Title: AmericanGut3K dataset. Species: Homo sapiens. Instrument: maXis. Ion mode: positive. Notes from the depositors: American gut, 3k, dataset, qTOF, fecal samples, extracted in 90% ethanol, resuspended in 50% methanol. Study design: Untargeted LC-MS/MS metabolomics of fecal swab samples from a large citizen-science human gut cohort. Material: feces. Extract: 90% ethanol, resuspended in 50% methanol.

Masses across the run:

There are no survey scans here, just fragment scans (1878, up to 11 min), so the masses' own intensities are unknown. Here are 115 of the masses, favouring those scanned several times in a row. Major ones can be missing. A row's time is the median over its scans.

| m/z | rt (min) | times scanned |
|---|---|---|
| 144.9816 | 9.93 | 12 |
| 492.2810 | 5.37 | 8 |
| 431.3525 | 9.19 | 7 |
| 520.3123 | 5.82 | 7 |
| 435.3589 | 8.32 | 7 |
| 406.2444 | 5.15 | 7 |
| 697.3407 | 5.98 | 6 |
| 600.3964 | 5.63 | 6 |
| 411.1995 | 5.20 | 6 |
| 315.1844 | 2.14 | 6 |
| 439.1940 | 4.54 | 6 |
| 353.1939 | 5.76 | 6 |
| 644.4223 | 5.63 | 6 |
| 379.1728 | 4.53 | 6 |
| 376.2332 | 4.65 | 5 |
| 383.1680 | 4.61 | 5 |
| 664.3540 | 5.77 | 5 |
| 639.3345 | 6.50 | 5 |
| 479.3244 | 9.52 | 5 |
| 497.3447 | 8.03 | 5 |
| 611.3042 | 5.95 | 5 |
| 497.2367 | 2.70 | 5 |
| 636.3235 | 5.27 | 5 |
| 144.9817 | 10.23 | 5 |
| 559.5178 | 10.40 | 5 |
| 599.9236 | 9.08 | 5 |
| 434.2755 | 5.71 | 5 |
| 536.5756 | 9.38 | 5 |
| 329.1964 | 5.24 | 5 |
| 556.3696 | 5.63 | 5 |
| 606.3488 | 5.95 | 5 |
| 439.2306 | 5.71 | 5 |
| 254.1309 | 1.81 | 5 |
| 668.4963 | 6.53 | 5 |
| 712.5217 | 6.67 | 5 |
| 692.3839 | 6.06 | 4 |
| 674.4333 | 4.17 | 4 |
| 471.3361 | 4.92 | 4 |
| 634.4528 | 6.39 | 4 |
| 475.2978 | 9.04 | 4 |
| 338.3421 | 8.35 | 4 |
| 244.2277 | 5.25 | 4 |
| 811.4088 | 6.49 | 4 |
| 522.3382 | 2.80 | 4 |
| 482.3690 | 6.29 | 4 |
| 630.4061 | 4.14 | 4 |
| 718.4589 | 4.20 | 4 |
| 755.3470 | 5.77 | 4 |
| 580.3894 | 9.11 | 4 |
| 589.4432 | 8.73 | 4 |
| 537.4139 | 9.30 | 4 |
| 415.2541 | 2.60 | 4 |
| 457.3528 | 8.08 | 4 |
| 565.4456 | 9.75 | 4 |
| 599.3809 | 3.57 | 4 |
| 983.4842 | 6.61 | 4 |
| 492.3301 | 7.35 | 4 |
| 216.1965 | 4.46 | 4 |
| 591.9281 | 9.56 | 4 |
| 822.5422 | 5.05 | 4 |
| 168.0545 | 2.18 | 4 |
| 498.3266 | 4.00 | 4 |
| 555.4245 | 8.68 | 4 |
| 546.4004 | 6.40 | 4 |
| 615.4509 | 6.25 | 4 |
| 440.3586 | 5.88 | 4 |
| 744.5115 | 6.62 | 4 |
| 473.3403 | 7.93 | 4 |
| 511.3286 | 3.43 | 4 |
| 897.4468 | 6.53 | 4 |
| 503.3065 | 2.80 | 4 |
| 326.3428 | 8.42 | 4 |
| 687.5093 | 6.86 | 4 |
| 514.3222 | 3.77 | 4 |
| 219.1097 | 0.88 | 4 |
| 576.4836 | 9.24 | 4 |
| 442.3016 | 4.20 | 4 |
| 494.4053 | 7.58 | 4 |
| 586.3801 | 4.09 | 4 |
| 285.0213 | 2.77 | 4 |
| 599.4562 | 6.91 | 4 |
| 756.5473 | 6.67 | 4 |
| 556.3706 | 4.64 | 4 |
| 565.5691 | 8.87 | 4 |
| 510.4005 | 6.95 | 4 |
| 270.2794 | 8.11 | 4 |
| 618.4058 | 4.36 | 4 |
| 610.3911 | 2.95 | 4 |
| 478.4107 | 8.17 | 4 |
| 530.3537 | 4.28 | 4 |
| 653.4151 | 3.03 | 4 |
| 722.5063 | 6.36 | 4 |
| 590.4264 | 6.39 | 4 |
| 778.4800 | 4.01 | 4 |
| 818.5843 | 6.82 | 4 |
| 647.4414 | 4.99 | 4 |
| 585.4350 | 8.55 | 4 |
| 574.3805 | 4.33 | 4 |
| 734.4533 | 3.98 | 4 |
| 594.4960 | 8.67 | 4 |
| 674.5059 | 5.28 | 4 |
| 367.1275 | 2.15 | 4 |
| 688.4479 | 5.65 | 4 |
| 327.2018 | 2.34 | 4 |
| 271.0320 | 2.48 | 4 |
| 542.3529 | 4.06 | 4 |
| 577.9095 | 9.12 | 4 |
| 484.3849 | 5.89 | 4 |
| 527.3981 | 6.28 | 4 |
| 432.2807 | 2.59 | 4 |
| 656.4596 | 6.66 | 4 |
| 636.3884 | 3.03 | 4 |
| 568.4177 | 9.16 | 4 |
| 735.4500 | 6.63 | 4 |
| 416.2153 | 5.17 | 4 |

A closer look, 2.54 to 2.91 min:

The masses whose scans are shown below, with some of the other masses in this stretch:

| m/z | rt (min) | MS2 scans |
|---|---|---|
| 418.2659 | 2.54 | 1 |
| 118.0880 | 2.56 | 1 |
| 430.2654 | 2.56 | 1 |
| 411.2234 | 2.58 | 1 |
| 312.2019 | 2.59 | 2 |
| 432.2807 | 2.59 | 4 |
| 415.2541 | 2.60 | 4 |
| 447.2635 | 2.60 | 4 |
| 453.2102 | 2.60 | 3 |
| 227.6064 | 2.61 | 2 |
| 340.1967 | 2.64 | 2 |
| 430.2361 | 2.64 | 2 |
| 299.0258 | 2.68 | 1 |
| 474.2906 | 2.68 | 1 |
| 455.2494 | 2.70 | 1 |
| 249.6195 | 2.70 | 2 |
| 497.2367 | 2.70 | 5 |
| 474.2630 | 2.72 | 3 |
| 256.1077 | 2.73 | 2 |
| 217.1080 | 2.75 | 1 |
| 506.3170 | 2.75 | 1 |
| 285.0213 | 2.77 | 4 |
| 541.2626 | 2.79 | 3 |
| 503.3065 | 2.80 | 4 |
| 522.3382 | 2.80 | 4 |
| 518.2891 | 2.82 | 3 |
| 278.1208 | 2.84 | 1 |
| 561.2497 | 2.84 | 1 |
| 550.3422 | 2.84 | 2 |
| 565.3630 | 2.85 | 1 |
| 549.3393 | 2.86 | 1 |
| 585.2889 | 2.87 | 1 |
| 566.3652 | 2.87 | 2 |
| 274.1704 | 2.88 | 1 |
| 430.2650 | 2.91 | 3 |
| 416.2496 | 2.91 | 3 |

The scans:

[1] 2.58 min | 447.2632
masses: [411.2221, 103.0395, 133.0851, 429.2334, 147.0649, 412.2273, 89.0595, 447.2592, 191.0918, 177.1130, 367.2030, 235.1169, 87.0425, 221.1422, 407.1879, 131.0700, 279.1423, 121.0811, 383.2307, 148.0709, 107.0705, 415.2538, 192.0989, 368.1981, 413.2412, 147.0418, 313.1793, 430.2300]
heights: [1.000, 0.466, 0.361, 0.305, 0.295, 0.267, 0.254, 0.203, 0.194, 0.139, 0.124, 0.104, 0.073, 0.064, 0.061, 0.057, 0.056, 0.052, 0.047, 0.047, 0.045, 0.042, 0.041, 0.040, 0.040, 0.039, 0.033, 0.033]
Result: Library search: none. No formula scored well. By mass alone: 103.0395 C4H7O3+, 89.0595 C4H9O2+.

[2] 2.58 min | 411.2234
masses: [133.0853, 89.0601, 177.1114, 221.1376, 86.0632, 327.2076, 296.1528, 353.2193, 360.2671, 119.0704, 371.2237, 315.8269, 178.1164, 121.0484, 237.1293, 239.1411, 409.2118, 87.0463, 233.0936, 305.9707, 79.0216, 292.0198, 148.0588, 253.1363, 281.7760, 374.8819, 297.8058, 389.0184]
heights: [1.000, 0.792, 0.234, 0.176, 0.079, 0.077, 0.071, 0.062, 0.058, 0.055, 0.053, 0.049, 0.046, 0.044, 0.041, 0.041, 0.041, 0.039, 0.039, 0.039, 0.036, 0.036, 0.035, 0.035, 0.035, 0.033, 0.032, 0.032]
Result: Best ion formula, uncertain: C18H35O10+. A better scan would help confirm this.
Peaks: 221.1376 C10H21O5+; 121.0484 C4H9O4+; 119.0704 C5H11O3+; 89.0601 C4H9O2+

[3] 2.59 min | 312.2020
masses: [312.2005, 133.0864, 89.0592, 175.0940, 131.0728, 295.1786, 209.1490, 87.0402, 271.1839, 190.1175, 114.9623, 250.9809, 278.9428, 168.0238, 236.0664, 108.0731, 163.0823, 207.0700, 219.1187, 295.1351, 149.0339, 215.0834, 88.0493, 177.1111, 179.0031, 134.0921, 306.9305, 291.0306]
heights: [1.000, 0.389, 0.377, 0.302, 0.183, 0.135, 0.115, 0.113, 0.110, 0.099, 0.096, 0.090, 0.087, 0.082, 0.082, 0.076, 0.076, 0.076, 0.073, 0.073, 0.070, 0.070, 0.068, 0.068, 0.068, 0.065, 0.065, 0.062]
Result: Best ion formula, uncertain: C13H30NO7+.

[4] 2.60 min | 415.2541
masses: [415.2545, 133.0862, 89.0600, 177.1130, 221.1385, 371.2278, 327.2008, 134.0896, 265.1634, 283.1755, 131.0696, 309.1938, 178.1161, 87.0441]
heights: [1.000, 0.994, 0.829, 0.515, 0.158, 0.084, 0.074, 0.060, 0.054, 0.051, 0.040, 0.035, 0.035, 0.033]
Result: [M+H]+ of Nonaethylene glycol (C18H38O10); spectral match. OCCOCCOCCOCCOCCOCCOCCOCCOCCO. (Organic oxygen compounds / Organooxygen compounds).
Peaks: 415.2545 C18H39O10+ precursor; 371.2278 C16H35O9+; 327.2008 C14H31O8+ (*OCCOCCOCCOCCOCCOCCOCCO); 283.1755 C12H27O7+ (*OCCOCCOCCOCCOCCOCCO); 265.1634 C12H25O6+ (*CCOCCOCCOCCOCCOCCO); 221.1385 C10H21O5+ (*CCOCCOCCOCCOCCO); 131.0696 C6H11O3+; 89.0600 C4H9O2+ (*CCOCCO); 87.0441 C4H7O2+

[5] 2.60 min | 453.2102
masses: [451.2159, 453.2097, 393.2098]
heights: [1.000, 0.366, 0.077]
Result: Elutes with scan 4, and the two masses fit one molecule, C18H38O10, as [M+H]+ there and [M+K]+ here. The ion is then C18H38KO10+.

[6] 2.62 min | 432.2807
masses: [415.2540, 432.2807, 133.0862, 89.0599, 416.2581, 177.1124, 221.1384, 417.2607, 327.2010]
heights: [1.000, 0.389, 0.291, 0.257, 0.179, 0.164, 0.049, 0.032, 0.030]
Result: Comes out with scan 4, and the two masses fit one molecule, C18H38O10, as [M+H]+ there and [M+NH4]+ here. Likely Nonaethylene glycol, OCCOCCOCCOCCOCCOCCOCCOCCOCCO (C18H38O10, [M+NH4]+). Class: Organooxygen compounds.
Peaks: 432.2807 C18H42NO10+ precursor; 415.2540 C18H39O10+; 221.1384 C10H21O5+ (*CCOCCOCCOCCOCCO); 89.0599 C4H9O2+ (*CCOCCO)
Candidates for C18H38O10 [M+NH4]+, with the chance of each: 0.87 Nonaethylene glycol, OCCOCCOCCOCCOCCOCCOCCOCCOCCO; 0.13 something else

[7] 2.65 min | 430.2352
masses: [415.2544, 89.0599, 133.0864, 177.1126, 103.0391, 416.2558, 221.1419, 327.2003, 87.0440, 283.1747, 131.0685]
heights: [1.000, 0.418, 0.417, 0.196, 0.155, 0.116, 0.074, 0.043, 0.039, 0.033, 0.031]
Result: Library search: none. No formula scored well. By mass alone: 103.0391 C4H7O3+, 89.0599 C4H9O2+.

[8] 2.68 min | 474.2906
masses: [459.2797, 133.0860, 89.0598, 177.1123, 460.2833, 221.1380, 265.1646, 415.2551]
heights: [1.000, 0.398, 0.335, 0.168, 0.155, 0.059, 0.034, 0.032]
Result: Best ion formula, uncertain: C20H44NO11+. This spectrum alone may not be enough to confirm it.

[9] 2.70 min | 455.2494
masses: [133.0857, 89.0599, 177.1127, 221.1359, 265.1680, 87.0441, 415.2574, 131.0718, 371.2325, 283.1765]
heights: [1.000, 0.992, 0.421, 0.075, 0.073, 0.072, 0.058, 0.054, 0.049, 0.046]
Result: Best ion formula, uncertain: C20H39O11+. A better scan would help confirm this.
Peaks: 89.0599 C4H9O2+; 87.0441 C4H7O2+

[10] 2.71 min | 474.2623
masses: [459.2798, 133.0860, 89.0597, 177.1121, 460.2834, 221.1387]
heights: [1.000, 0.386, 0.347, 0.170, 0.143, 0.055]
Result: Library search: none. No formula scored well. By mass alone: 89.0597 C4H9O2+.

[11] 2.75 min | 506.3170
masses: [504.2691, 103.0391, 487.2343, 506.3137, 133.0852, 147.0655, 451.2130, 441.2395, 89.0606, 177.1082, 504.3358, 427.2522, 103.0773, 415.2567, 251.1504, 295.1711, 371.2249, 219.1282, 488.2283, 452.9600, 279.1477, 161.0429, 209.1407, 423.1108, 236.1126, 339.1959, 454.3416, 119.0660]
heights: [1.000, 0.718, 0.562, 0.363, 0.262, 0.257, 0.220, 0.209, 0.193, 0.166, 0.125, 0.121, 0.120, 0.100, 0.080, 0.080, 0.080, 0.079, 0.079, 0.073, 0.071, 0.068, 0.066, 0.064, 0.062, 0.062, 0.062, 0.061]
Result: C21H48NO12+; most likely C21H44O12 as [M+NH4]+. No structure assigned. Some main peaks are unassigned, so the spectrum may be mixed.

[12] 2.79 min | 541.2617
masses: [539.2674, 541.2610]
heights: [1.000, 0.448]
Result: Best ion formula, uncertain: C22H46KO12+. Another ion of the same compound would help confirm this. Some main peaks are unassigned, so the spectrum may be mixed.

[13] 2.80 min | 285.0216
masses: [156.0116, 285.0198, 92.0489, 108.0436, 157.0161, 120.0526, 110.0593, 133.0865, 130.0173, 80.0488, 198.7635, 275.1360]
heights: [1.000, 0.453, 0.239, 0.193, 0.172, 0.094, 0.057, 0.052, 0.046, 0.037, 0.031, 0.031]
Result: Likely Sulfachloropyridazine, Nc1ccc(S(=O)(=O)Nc2ccc(Cl)nn2)cc1 (C10H9ClN4O2S, [M+H]+). Class: Benzene and substituted derivatives.
Peaks: 285.0198 C10H10ClN4O2S+ precursor; 156.0116 C6H6NO2S+ (*S(=O)(=O)c1ccc(N)cc1); 130.0173 C4H5ClN3+ (*Nc1ccc(Cl)nn1); 110.0593 C6H8NO+; 108.0436 C6H6NO+; 92.0489 C6H6N+ (*c1ccc(N)cc1)
Candidates for C10H9ClN4O2S [M+H]+, with the chance of each: 0.88 Sulfachloropyridazine, Nc1ccc(S(=O)(=O)Nc2ccc(Cl)nn2)cc1; 0.04 Sulfaclozine, Nc1ccc(S(=O)(=O)Nc2cncc(Cl)n2)cc1; 0.08 something else

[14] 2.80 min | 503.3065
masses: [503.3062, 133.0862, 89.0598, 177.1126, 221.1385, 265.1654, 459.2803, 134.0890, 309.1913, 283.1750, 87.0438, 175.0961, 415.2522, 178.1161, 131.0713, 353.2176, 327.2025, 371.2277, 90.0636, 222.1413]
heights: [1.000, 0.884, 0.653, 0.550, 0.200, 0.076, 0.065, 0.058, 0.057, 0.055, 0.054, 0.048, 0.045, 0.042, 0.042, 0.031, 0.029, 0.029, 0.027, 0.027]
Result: undecaethylene glycol, C22H46O12, [M+H]+, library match (level 2). SMILES OCCOCCOCCOCCOCCOCCOCCOCCOCCOCCOCCO Regioisomers cannot be ruled out by MS2. Compound class: Organic oxygen compounds > Organooxygen compounds.
Peaks: 503.3062 C22H47O12+ precursor; 459.2803 C20H43O11+; 327.2025 C14H31O8+ (*OCCOCCOCCOCCOCCOCCOCCO); 283.1750 C12H27O7+ (*OCCOCCOCCOCCOCCOCCO); 265.1654 C12H25O6+ (*CCOCCOCCOCCOCCOCCO); 221.1385 C10H21O5+ (*CCOCCOCCOCCOCCO); 175.0961 C8H15O4+; 89.0598 C4H9O2+ (*CCOCCO); 87.0438 C4H7O2+

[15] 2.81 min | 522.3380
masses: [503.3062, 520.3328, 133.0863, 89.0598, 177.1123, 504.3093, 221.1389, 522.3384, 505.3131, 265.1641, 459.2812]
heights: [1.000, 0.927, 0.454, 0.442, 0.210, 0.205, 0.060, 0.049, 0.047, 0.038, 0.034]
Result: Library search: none. No formula scored well. By mass alone: 89.0598 C4H9O2+.

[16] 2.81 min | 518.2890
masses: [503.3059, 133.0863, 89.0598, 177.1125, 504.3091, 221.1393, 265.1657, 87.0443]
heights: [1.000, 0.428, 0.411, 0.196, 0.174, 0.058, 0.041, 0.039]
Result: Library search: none. No formula scored well. By mass alone: 89.0598 C4H9O2+.

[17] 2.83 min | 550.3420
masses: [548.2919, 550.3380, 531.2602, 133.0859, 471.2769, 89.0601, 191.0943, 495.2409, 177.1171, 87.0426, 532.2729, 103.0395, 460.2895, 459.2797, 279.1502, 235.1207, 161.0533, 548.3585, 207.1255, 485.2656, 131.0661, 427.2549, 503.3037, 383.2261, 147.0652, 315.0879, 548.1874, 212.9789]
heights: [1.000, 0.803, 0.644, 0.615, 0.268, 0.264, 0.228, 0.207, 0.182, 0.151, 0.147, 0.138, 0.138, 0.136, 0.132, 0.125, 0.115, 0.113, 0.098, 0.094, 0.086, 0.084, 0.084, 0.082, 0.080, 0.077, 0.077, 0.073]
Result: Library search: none. No formula scored well. Losses from the precursor: C3H9NO2 to 459.2797. By mass alone: 103.0395 C4H7O3+, 89.0601 C4H9O2+.

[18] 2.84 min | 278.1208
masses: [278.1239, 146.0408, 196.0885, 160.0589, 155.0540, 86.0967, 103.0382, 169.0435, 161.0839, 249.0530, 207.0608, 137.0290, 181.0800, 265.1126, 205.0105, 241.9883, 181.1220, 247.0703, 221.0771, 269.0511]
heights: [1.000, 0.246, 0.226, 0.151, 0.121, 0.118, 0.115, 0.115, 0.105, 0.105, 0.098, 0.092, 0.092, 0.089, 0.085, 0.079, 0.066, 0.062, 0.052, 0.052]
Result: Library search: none. No formula scored well. By mass alone: 103.0382 C4H7O3+, 86.0967 C5H12N+.

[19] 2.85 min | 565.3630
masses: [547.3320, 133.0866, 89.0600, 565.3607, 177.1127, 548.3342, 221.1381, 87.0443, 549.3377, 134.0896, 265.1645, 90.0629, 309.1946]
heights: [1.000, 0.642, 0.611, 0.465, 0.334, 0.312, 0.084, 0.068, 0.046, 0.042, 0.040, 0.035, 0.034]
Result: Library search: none. No formula scored well. By mass alone: 89.0600 C4H9O2+, 87.0443 C4H7O2+.

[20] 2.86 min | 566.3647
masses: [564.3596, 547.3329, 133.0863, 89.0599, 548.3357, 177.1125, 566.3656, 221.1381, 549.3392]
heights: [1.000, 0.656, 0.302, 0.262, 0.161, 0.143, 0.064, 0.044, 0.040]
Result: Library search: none. No formula scored well. By mass alone: 89.0599 C4H9O2+.

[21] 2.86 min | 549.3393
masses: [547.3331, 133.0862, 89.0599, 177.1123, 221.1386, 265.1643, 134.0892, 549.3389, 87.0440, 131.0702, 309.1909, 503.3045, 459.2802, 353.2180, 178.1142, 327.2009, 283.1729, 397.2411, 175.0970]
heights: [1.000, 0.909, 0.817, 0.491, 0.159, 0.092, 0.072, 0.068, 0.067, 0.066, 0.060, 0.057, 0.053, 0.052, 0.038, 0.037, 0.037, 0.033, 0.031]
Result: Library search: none. No formula scored well. By mass alone: 89.0599 C4H9O2+, 87.0440 C4H7O2+.

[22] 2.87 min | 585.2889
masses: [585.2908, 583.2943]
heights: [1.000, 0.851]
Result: Best ion formula, uncertain: C24H50KO13+. A better scan would help confirm this.

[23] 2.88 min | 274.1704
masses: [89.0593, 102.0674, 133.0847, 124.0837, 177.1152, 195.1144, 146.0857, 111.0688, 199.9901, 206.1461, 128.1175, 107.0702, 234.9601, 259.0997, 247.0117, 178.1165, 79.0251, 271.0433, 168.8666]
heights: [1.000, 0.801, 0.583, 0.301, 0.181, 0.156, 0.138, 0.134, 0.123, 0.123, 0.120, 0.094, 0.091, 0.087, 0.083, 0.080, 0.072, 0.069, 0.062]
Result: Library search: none. No formula scored well. By mass alone: 128.1175 C6H14N3+.

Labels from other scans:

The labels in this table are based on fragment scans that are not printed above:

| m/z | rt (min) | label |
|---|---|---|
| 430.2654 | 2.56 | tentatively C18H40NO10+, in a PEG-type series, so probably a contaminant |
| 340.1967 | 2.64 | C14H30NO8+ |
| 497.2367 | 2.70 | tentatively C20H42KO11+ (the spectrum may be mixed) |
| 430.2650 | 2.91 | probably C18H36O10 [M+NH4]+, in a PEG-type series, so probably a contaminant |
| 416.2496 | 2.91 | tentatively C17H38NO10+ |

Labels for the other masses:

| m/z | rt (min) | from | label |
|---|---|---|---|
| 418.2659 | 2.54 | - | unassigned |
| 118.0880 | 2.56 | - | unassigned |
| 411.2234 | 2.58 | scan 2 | tentatively C18H35O10+ |
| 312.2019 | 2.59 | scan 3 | tentatively C13H30NO7+ |
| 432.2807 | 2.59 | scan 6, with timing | probably [M+NH4]+ of the molecule that gives 415.2541 (putatively Nonaethylene glycol), usually a lab contaminant |
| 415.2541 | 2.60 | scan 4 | putatively Nonaethylene glycol, C18H38O10 [M+H]+, usually a lab contaminant |
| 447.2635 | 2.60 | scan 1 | unassigned |
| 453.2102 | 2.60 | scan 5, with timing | probably [M+K]+ of the molecule that gives 415.2541 (putatively Nonaethylene glycol), usually a lab contaminant |
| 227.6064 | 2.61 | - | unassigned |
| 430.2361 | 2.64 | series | probably a PEG-type polymer or detergent, one of a series 44.026 Da apart in neutral mass |
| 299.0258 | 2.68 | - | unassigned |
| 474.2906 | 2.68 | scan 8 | tentatively C20H44NO11+, in a PEG-type series, so probably a contaminant |
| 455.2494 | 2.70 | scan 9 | tentatively C20H39O11+ |
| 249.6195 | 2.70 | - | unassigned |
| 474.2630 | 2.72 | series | probably a PEG-type polymer or detergent, one of a series 44.026 Da apart in neutral mass |
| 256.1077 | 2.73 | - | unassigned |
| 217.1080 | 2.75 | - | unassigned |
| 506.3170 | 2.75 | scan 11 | probably C21H44O12 [M+NH4]+ (the spectrum may be mixed) |
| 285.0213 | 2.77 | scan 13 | likely Sulfachloropyridazine, C10H9ClN4O2S [M+H]+, often an added standard |
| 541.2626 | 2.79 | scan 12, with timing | probably [M+K]+ of the molecule that gives 503.3065 (putatively undecaethylene glycol), usually a lab contaminant |
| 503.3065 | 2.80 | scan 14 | putatively undecaethylene glycol, C22H46O12 [M+H]+, usually a lab contaminant |
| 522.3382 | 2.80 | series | probably a PEG-type polymer or detergent, one of a series 44.026 Da apart in neutral mass |
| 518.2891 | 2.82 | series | probably a PEG-type polymer or detergent, one of a series 44.026 Da apart in neutral mass |
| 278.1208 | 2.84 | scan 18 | unassigned |
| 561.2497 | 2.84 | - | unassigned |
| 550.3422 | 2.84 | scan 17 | unassigned |
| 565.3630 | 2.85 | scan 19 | unassigned |
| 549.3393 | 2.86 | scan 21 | unassigned |
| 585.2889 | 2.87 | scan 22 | tentatively C24H50KO13+ |
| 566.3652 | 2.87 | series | probably a PEG-type polymer or detergent, one of a series 44.026 Da apart in neutral mass |
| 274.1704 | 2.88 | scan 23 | unassigned |

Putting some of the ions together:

- At 2.60 min, 3 masses probably come from one molecule, putatively Nonaethylene glycol (C18H38O10), usually a lab contaminant: 415.2541 [M+H]+, 432.2807 [M+NH4]+ and 453.2102 [M+K]+.
- At 2.80 min, 2 masses probably come from one molecule, putatively undecaethylene glycol (C22H46O12), usually a lab contaminant: 503.3065 [M+H]+ and 541.2626 [M+K]+.